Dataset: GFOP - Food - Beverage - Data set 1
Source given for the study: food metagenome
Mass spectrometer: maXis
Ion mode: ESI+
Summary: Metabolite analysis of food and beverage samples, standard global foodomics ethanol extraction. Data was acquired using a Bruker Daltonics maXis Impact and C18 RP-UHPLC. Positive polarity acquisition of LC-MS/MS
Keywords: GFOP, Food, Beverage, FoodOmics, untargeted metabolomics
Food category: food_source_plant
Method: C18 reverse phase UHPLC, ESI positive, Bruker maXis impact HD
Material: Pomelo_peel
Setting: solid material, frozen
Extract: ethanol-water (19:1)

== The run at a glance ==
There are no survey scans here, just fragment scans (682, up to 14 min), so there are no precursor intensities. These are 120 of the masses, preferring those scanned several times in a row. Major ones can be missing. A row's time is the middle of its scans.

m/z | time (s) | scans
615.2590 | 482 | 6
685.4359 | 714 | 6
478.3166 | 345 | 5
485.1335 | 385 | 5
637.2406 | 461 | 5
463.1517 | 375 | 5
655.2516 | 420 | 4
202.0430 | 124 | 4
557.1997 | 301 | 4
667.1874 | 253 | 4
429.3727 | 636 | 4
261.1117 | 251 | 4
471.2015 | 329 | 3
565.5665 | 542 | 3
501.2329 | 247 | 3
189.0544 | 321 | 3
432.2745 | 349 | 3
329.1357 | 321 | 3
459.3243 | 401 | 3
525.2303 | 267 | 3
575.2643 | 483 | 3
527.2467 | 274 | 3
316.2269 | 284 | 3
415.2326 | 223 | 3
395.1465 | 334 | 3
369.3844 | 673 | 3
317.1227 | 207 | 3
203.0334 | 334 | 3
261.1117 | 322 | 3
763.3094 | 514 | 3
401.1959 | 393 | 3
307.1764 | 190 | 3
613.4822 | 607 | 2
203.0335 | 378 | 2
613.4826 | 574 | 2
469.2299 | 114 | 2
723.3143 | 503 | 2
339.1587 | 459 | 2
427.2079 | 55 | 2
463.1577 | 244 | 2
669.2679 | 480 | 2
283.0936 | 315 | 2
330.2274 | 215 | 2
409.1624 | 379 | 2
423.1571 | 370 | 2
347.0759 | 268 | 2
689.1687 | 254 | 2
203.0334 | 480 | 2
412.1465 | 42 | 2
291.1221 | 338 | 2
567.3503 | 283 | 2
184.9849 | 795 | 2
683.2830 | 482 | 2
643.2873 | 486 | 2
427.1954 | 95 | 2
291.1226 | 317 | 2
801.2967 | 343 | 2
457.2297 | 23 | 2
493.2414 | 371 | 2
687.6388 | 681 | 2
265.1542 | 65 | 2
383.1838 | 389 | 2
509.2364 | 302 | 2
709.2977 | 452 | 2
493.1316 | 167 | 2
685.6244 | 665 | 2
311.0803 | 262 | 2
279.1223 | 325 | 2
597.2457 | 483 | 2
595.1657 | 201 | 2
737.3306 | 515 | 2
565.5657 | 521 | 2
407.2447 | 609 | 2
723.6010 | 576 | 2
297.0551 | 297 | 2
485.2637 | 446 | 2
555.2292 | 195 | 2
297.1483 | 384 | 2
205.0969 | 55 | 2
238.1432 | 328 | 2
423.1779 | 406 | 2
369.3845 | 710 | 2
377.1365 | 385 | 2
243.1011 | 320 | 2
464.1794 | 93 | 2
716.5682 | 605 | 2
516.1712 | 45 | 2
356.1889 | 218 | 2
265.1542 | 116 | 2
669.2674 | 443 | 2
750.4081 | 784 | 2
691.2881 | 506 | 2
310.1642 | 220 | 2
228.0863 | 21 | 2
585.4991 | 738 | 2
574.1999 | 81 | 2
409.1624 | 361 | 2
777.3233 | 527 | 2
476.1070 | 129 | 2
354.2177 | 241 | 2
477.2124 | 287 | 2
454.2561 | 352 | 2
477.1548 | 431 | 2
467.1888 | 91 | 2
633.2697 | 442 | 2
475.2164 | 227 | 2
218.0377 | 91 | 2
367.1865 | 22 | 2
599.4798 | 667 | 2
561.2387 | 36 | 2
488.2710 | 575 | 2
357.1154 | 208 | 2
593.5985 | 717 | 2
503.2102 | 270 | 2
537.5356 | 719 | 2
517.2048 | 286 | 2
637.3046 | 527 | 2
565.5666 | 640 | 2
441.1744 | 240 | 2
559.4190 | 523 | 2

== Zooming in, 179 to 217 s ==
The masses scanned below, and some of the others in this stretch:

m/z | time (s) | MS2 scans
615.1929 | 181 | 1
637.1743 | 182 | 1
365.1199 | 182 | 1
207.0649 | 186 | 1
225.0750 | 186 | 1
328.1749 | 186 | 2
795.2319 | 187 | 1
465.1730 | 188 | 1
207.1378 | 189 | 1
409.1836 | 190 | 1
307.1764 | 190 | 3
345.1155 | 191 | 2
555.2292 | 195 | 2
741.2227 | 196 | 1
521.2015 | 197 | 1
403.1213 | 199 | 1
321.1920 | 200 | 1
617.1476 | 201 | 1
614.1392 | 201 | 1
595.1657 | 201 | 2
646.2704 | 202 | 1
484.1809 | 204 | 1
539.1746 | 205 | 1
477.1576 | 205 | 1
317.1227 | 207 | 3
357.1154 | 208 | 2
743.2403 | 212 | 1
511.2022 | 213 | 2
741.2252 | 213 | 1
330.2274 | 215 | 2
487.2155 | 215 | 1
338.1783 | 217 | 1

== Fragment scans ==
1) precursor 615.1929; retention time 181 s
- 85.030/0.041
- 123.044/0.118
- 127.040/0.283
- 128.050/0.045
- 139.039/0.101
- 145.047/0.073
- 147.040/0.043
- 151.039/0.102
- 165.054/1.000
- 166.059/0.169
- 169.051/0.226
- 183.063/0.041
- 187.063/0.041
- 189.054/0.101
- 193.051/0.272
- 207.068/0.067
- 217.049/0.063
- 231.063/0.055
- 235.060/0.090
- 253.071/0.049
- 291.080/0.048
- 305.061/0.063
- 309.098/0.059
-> Low-mass fragments fit 139.039 C7H7O3+, 123.044 C7H7O2+.

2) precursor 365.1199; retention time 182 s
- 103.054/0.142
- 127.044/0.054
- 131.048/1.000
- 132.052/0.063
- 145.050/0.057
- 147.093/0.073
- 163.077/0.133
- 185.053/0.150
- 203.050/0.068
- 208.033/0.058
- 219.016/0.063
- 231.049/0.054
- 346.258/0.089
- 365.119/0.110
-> [M+Na]+ of C16H22O8; a weak lead is COc1cc(C=CCOC2OC(CO)C(O)C(O)C2O)ccc1O or something close to it. Confidence 0.52.
Assigned peaks: 365.119: C16H22NaO8+ precursor | 231.049: C9H11O7+ (C7H11NaO lost) | 145.050: C6H9O4+ | 131.048: C9H7O+ | 103.054: C8H7+

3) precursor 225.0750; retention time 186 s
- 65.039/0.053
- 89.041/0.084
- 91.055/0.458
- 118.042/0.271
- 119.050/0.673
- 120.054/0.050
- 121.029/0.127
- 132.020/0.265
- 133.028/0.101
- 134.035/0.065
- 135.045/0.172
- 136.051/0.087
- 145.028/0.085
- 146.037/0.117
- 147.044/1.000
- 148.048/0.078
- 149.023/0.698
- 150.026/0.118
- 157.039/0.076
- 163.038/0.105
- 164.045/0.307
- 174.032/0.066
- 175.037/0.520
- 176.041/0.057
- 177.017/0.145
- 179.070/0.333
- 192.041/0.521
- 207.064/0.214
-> Tentatively Sinapic acid, COc1cc(C=CC(=O)O)cc(OC)c1O (C11H12O5, [M+H]+). Confidence 0.56. Likely class: Cinnamic acids and derivatives.
Ranked candidates for C11H12O5 [M+H]+: Sinapic acid, COc1cc(C=CC(=O)O)cc(OC)c1O 0.56 | 3-(3-hydroxy-4,5-dimethoxyphenyl)prop-2-enoic acid, COc1cc(C=CC(=O)O)cc(O)c1OC 0.08 | not listed 0.36
Assigned peaks: 207.064: C11H11O4+ (H2O lost) | 192.041: C10H8O4+• | 179.070: C10H11O3+ (CH2O2 lost) | 177.017: C9H5O4+ | 163.038: C9H7O3+ (C2H6O2 lost) | 149.023: C8H5O3+ (C3H8O2 lost) | 147.044: C9H7O2+ (C2H6O3 lost) | 146.037: C9H6O2+• | 145.028: C9H5O2+ | 135.045: C8H7O2+ (C3H6O3 lost) | 133.028: C8H5O2+ (C3H8O3 lost) | 121.029: C7H5O2+ (C4H8O3 lost) | 119.050: C8H7O+ (C3H6O4 lost) | 91.055: C7H7+ (C4H6O5 lost) | 65.039: C5H5+ (C6H8O5 lost)

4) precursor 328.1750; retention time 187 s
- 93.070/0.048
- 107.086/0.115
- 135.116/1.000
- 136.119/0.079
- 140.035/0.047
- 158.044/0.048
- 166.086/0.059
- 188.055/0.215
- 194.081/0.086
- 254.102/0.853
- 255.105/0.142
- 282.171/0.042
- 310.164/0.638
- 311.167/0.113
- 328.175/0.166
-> Likely formula C16H25NO6 ([M+H]+, ion C16H26NO6+). Confidence 0.86.
Assigned peaks: 328.175: C16H26NO6+ precursor | 310.164: C16H24NO5+ (H2O lost) | 282.171: C15H24NO4+ (CH2O2 lost) | 254.102: C12H16NO5+ (C4H10O lost) | 194.081: C10H12NO3+ (C6H14O3 lost) | 188.055: C7H10NO5+ (C9H16O lost) | 166.086: C9H12NO2+ (C7H14O4 lost) | 158.044: C6H8NO4+ (C10H18O2 lost) | 140.035: C6H6NO3+ (C10H20O3 lost) | 135.116: C10H15+ (C6H11NO6 lost) | 107.086: C8H11+ | 93.070: C7H9+

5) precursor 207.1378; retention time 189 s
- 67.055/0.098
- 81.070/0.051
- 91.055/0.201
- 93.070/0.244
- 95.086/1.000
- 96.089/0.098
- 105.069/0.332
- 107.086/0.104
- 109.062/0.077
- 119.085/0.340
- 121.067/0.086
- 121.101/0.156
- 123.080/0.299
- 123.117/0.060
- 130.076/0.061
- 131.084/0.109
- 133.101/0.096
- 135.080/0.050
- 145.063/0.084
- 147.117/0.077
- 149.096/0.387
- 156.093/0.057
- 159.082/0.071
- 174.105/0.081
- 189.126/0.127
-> Likely formula C13H18O2 ([M+H]+, ion C13H19O2+). Confidence 0.81.
Ranked candidates for C13H18O2 [M+H]+: 4-Oxo-b-ionone, CC(=O)C=CC1=C(C)C(=O)CCC1(C)C 0.06 | 3,5,5-trimethyl-4-[(E)-3-oxobut-1-enyl]cyclohex-3-en-1-one, CC(=O)C=CC1=C(C)CC(=O)CC1(C)C 0.04 | not listed 0.90
Assigned peaks: 149.096: C10H13O+ (C3H6O lost) | 147.117: C11H15+ (C2H4O2 lost) | 135.080: C9H11O+ (C4H8O lost) | 133.101: C10H13+ (C3H6O2 lost) | 131.084: C10H11+ (C3H8O2 lost) | 123.117: C9H15+ (C4H4O2 lost) | 123.080: C8H11O+ (C5H8O lost) | 121.101: C9H13+ (C4H6O2 lost) | 119.085: C9H11+ (C4H8O2 lost) | 107.086: C8H11+ (C5H8O2 lost) | 105.069: C8H9+ (C5H10O2 lost) | 95.086: C7H11+ (C6H8O2 lost) | 93.070: C7H9+ (C6H10O2 lost) | 91.055: C7H7+ (C6H12O2 lost) | 81.070: C6H9+ (C7H10O2 lost)

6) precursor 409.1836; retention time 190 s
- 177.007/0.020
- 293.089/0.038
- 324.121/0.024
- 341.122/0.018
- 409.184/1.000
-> Best ion formula, uncertain: C20H26N4NaO4+. Confidence 0.59.
Ranked candidates for C20H26N4O4 [M+Na]+: CC(=O)c1c(C)c2cnc(NC3CCOCC3O)nc2n(C2CCCC2)c1=O 0.13 | not listed 0.87
Assigned peaks: 409.184: C20H26N4NaO4+ precursor | 341.122: C15H18N4NaO4+ (C5H8 lost) | 324.121: C17H19NNaO4+ (C3H7N3 lost) | 293.089: C15H14N2NaO3+ (C5H12N2O lost)

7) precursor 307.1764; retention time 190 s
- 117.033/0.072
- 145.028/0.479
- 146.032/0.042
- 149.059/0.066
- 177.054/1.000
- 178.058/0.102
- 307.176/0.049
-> [M+H]+, C15H22N4O3, COc1cc(C=CC(=O)NCCCCN=C(N)N)ccc1O, Feruloyl agmatine [level 2].
Assigned peaks: 307.176: C15H23N4O3+ precursor | 177.054: C10H9O3+ feruloyl acylium | 149.059: C9H9O2+ from *C=Cc1ccc(O)c(OC)c1 | 145.028: C9H5O2+ (C6H18N4O lost) | 117.033: C8H5O+ (C7H18N4O2 lost)

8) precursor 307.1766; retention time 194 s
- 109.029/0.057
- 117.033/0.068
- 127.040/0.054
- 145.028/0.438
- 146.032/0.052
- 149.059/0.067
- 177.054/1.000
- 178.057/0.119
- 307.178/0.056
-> Tentative: Feruloyl agmatine (C15H22N4O3, [M+H]+), C(CCCNC(=O)C=Cc1ccc(O)c(OC)c1)N=C(N)N, or a close isomer. (Cinnamic acids and derivatives).
Assigned peaks: 307.178: C15H23N4O3+ precursor | 177.054: C10H9O3+ (C5H14N4 lost) | 149.059: C9H9O2+ (C6H14N4O lost) | 145.028: C9H5O2+ (C6H18N4O lost) | 117.033: C8H5O+ (C7H18N4O2 lost)

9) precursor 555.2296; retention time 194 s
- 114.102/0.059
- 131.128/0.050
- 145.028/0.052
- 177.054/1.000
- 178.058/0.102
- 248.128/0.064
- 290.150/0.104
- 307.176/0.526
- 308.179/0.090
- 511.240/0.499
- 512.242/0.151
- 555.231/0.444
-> Precursor loses CO2 to 511.240. Low-mass fragments fit 114.102 C5H12N3+.

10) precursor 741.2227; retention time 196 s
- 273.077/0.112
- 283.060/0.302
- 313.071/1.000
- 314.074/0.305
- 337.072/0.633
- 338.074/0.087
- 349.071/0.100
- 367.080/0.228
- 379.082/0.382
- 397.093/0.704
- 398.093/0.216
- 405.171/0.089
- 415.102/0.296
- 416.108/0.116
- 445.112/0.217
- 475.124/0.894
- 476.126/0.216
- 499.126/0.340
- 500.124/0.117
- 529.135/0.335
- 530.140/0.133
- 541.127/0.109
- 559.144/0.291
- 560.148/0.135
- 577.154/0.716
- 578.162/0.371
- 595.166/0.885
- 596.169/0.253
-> Likely formula C33H40O19 ([M+H]+, ion C33H41O19+). Confidence 0.96. Likely class: Flavonoids.
Assigned peaks: 595.166: C27H31O15+ (C6H10O4 lost) | 578.162: C27H30O14+• | 577.154: C27H29O14+ (C6H12O5 lost) | 559.144: C27H27O13+ (C6H14O6 lost) | 529.135: C26H25O12+ | 475.124: C23H23O11+ | 445.112: C22H21O10+ | 415.102: C21H19O9+ | 405.171: C25H25O5+ | 367.080: C20H15O7+ | 349.071: C20H13O6+ | 313.071: C17H13O6+ | 283.060: C16H11O5+

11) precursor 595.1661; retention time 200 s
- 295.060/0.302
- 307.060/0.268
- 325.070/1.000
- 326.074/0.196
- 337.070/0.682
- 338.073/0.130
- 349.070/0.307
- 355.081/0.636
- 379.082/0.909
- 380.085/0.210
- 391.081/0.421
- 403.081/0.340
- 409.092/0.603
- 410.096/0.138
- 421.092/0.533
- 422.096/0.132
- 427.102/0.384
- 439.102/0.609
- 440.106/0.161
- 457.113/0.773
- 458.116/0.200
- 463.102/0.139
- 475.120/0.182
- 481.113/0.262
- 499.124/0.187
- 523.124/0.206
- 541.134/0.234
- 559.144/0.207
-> [M+H]+ of Vicenin 2 (C27H30O15); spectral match. O=c1cc(-c2ccc(O)cc2)oc2c(C3OC(CO)C(O)C(O)C3O)c(O)c(C3OC(CO)C(O)C(O)C3O)c(O)c12 Could also be 5,7-dihydroxy-3-(4-hydroxyphenyl)-6,8-bis[3,4,5-trihydroxy-6-(hydroxymethyl)oxan-2-yl]chromen-4-one (O=c1c(-c2ccc(O)cc2)coc2c(C3OC(CO)C(O)C(O)C3O)c(O)c(C3OC(CO)C(O)C(O)C3O)c(O)c12). (Phenylpropanoids and polyketides / Flavonoids).
Assigned peaks: 559.144: C27H27O13+ (2 H2O lost) | 541.134: C27H25O12+ (3 H2O lost) | 523.124: C27H23O11+ | 499.124: C25H23O11+ | 481.113: C25H21O10+ | 463.102: C25H19O9+ | 457.113: C23H21O10+ (C4H10O5 lost) | 427.102: C22H19O9+ (C5H12O6 lost) | 355.081: C19H15O7+ | 337.070: C19H13O6+ | 325.070: C18H13O6+ | 307.060: C18H11O5+ | 295.060: C17H11O5+

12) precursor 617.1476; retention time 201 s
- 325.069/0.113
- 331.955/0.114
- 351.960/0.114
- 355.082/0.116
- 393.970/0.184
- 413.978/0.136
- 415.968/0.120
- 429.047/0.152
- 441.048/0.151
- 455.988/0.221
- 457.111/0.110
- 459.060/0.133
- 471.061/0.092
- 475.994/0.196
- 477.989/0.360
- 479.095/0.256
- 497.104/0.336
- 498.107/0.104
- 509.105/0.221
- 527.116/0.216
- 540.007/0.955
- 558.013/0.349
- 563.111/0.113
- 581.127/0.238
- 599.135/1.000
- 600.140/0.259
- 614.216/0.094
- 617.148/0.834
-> Elutes with scan 11, and together they fit one molecule, C27H30O15, as [M+H]+ there and [M+Na]+ here. Tentatively Vicenin 2, O=c1cc(-c2ccc(O)cc2)oc2c(C3OC(CO)C(O)C(O)C3O)c(O)c(C3OC(CO)C(O)C(O)C3O)c(O)c12 (C27H30O15, [M+Na]+).

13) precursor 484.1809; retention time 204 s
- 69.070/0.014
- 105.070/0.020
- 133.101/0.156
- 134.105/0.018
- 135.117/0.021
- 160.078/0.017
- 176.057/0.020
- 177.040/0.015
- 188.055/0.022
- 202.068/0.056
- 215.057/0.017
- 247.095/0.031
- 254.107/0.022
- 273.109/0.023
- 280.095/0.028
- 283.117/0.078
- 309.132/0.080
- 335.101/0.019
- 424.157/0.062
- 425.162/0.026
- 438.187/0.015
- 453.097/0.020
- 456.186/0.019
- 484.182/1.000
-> Likely formula C22H29NO11 ([M+H]+, ion C22H30NO11+). Confidence 0.91. Likely class: Nucleoside and nucleotide analogues. A better scan would help confirm this.
Ranked candidates for C22H29NO11 [M+H]+: CC1OC(OCC2OC(n3cc(CC(=O)O)c4ccccc43)C(O)C(O)C2O)C(O)C(O)C1O 0.24 | CC1OC(OC2C(O)C(O)C(CO)OC2n2cc(CC(=O)O)c3ccccc32)C(O)C(O)C1O (in silico) 0.07 | not listed 0.69
Assigned peaks: 484.182: C22H30NO11+ precursor | 456.186: C21H30NO10+ (CO lost) | 335.101: C16H17NO7+• | 309.132: C16H21O6+ (C6H9NO5 lost) | 283.117: C14H19O6+ | 280.095: C14H16O6+• | 247.095: C14H15O4+ | 215.057: C12H9NO3+• | 188.055: C7H10NO5+ | 177.040: C6H9O6+ | 135.117: C10H15+ | 133.101: C10H13+ | 105.070: C8H9+ | 69.070: C5H9+

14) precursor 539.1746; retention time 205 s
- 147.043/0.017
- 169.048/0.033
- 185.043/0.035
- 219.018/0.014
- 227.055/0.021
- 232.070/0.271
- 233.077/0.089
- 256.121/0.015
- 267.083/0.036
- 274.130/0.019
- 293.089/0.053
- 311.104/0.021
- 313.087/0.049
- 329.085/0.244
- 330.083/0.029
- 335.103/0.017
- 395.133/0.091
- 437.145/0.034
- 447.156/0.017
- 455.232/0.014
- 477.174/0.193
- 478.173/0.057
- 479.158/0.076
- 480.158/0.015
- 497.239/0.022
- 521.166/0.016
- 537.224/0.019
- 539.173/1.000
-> [M+Na]+ of C23H32O13; a weak lead is COc1cc(C=CCO)cc(OC)c1OC1OC(COC(=O)CC(C)(O)CC(=O)O)C(O)C(O)C1O or something close to it. Confidence 0.55. Likely class: Saccharolipids.
Assigned peaks: 539.173: C23H32NaO13+ precursor | 437.145: C21H25O10+ | 395.133: C19H23O9+ (C4H9NaO4 lost) | 267.083: C11H16NaO6+ | 232.070: C11H13NaO4+• | 227.055: C10H11O6+ | 185.043: C8H9O5+ | 169.048: C6H10NaO4+ | 147.043: C9H7O2+

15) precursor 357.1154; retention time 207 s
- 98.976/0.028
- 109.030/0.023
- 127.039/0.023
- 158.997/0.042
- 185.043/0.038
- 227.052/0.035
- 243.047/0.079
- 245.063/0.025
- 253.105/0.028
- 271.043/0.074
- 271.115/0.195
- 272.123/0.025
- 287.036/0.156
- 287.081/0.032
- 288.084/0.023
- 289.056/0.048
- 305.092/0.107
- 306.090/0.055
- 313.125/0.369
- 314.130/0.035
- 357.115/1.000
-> Likely formula C14H22O9 ([M+Na]+, ion C14H22NaO9+). Confidence 0.98.
Ranked candidates for C14H22O9 [M+Na]+: C=CC(C)(C)OC1OC(COC(=O)CC(=O)O)C(O)C(O)C1O (in silico) 0.06 | CC(C)=CCOC1OC(COC(=O)CC(=O)O)C(O)C(O)C1O (in silico) 0.04 | not listed 0.90
Assigned peaks: 357.115: C14H22NaO9+ precursor | 313.125: C13H22NaO7+ (CO2 lost) | 287.036: C9H12NaO9+ (C5H10 lost) | 271.115: C11H20NaO6+ (C3H2O3 lost) | 271.043: C9H12NaO8+ (C5H10O lost) | 253.105: C11H18NaO5+ (C3H4O4 lost) | 245.063: C8H14NaO7+ (C6H8O2 lost) | 243.047: C8H12NaO7+ (C6H10O2 lost) | 227.052: C8H12NaO6+ (C6H10O3 lost) | 127.039: C6H7O3+

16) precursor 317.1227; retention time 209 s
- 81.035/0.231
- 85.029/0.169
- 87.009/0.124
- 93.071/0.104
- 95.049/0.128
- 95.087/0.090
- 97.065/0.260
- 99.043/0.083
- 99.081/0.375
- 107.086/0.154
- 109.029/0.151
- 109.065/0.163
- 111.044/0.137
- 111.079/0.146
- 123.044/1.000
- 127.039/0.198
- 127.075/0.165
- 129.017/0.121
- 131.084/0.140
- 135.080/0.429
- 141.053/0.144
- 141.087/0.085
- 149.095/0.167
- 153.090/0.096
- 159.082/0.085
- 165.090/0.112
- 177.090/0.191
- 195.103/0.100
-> Likely formula C14H20O8 ([M+H]+, ion C14H21O8+). Confidence 0.80.
Assigned peaks: 177.090: C11H13O2+ (C3H8O6 lost) | 165.090: C10H13O2+ (C4H8O6 lost) | 153.090: C9H13O2+ (C5H8O6 lost) | 149.095: C10H13O+ (C4H8O7 lost) | 135.080: C9H11O+ (C5H10O7 lost) | 127.075: C7H11O2+ (C7H10O6 lost) | 127.039: C6H7O3+ (C8H14O5 lost) | 123.044: C7H7O2+ (C7H14O6 lost) | 111.044: C6H7O2+ | 109.065: C7H9O+ | 107.086: C8H11+ | 99.081: C6H11O+ | 99.043: C5H7O2+ | 97.065: C6H9O+ | 95.049: C6H7O+ | 85.029: C4H5O2+

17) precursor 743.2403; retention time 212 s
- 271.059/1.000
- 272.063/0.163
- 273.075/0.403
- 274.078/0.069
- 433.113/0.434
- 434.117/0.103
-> Likely formula C33H42O19 ([M+H]+, ion C33H43O19+). Confidence 0.88. Likely class: Flavonoids.
Ranked candidates for C33H42O19 [M+H]+: CC1OC(OCC2OC(Oc3cc(O)c4c(c3)OC(c3ccc(OC5OC(CO)C(O)C(O)C5O)cc3)CC4=O)C(O)C(O)C2O)C(O)C(O)C1O 0.08 | CC1OC(OC2C(Oc3cc(O)c4c(c3)OC(c3ccc(O)cc3)CC4=O)OC(COC3OC(CO)C(O)C(O)C3O)C(O)C2O)C(O)C(O)C1O (in silico) 0.08 | CC1OC(OC2C(Oc3cc(O)c4c(c3)OC(c3ccc(O)cc3)CC4=O)OC(CO)C(O)C2O)C(O)C(O)C1OC1OC(CO)C(O)C(O)C1O 0.06 | CC1OC(OC2C(Oc3cc(O)c4c(c3)OC(c3ccc(OC5OC(CO)C(O)C(O)C5O)cc3)CC4=O)OC(CO)C(O)C2O)C(O)C(O)C1O 0.04 | not listed 0.74
Assigned peaks: 433.113: C21H21O10+ | 273.075: C15H13O5+ | 271.059: C15H11O5+

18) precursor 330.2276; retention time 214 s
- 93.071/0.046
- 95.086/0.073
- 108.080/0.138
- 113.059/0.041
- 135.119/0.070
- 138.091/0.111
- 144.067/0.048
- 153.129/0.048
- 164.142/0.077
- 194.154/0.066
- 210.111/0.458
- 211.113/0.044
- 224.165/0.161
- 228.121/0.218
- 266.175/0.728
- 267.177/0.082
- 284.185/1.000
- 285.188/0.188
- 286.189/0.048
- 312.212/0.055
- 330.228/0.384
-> Precursor loses C2H6O to 284.185. Candidate ion formulas, none certain: C17H32NO5+ 0.64. The first would be C17H31NO5 as [M+H]+. Assuming C17H32NO5+: assigned product ions: 284.185 C15H26NO4+, 266.175 C15H24NO3+, 224.165 C13H22NO2+, 194.154 C12H20NO+, 164.142 C11H18N+, 138.091 C8H12NO+, 113.059 C6H9O2+, 95.086 C7H11+.

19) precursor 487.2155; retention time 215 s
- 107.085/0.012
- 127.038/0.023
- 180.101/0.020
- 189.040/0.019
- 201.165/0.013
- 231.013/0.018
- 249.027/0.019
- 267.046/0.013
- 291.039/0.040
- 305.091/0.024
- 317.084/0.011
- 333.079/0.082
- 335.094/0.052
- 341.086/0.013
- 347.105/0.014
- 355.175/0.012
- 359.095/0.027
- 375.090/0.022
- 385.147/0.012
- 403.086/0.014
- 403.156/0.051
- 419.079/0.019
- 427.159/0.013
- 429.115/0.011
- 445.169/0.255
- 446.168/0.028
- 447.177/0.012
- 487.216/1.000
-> Best ion formula, uncertain: C21H36NaO11+. A better scan would help confirm this. Confidence 0.53.
Assigned peaks: 487.216: C21H36NaO11+ precursor | 445.169: C18H30NaO11+ (C3H6 lost) | 403.156: C16H28NaO10+ (C5H8O lost) | 375.090: C13H20NaO11+ (C8H16 lost) | 359.095: C13H20NaO10+ (C8H16O lost) | 355.175: C18H27O7+ | 335.094: C11H20NaO10+ (C10H16O lost) | 333.079: C11H18NaO10+ (C10H18O lost) | 317.084: C11H18NaO9+ (C10H18O2 lost) | 267.046: C10H12NaO7+ | 231.013: C8H7O8+ | 127.038: C6H7O3+ | 107.085: C8H11+

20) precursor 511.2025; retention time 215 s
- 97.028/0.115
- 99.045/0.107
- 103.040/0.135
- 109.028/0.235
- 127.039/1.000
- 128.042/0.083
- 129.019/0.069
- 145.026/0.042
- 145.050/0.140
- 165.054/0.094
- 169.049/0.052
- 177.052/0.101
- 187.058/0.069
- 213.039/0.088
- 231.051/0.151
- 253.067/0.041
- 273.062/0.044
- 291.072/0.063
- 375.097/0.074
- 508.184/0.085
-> Likely formula C21H34O14 ([M+H]+, ion C21H35O14+). Confidence 0.94.
Assigned peaks: 213.039: C9H9O6+ | 169.049: C8H9O4+ | 165.054: C9H9O3+ | 145.050: C6H9O4+ | 129.019: C5H5O4+ | 127.039: C6H7O3+ | 109.028: C6H5O2+ | 97.028: C5H5O2+

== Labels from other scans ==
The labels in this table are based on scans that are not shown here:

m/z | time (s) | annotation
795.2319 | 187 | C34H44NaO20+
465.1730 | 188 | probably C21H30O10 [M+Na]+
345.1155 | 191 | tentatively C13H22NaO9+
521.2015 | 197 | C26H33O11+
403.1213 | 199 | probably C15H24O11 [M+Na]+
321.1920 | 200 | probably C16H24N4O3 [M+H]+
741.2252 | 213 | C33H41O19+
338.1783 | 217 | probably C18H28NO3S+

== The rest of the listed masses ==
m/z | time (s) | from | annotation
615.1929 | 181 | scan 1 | unknown
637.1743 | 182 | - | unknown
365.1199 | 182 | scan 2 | tentatively COc1cc(C=CCOC2OC(CO)C(O)C(O)C2O)ccc1O or an isomer, C16H22O8 [M+Na]+
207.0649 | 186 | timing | probably [M+H-H2O]+ of the molecule that gives 225.0750 (tentatively Sinapic acid)
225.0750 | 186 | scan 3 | tentatively Sinapic acid, C11H12O5 [M+H]+
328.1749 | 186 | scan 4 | probably C16H25NO6 [M+H]+
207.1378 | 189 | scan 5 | probably C13H18O2 [M+H]+
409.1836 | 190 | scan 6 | tentatively C20H26N4NaO4+
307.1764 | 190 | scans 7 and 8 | putatively Feruloyl agmatine, C15H22N4O3 [M+H]+
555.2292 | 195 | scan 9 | unknown
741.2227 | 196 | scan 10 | probably C33H40O19 [M+H]+
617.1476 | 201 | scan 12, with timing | probably [M+Na]+ of the molecule that gives 595.1657 (putatively Vicenin 2 or an isomer)
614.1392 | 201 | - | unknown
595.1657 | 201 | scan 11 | putatively Vicenin 2 or an isomer, C27H30O15 [M+H]+
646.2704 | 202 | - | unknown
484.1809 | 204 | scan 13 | probably C22H29NO11 [M+H]+
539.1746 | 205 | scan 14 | tentatively COc1cc(C=CCO)cc(OC)c1OC1OC(COC(=O)CC(C)(O)CC(=O)O)C(O)C(O)C1O or an isomer, C23H32O13 [M+Na]+
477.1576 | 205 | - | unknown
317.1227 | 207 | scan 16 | probably C14H20O8 [M+H]+
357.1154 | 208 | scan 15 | probably C14H22O9 [M+Na]+
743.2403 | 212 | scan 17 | probably C33H42O19 [M+H]+
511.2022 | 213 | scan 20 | probably C21H34O14 [M+H]+
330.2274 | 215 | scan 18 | unknown
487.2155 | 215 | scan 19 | tentatively C21H36NaO11+

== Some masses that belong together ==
- At 186 s, 2 masses probably come from one molecule, tentatively Sinapic acid (C11H12O5): 225.0750 [M+H]+ and 207.0649 [M+H-H2O]+.
- At 201 s, 2 masses probably come from one molecule, putatively Vicenin 2 or an isomer (C27H30O15): 595.1657 [M+H]+ and 617.1476 [M+Na]+.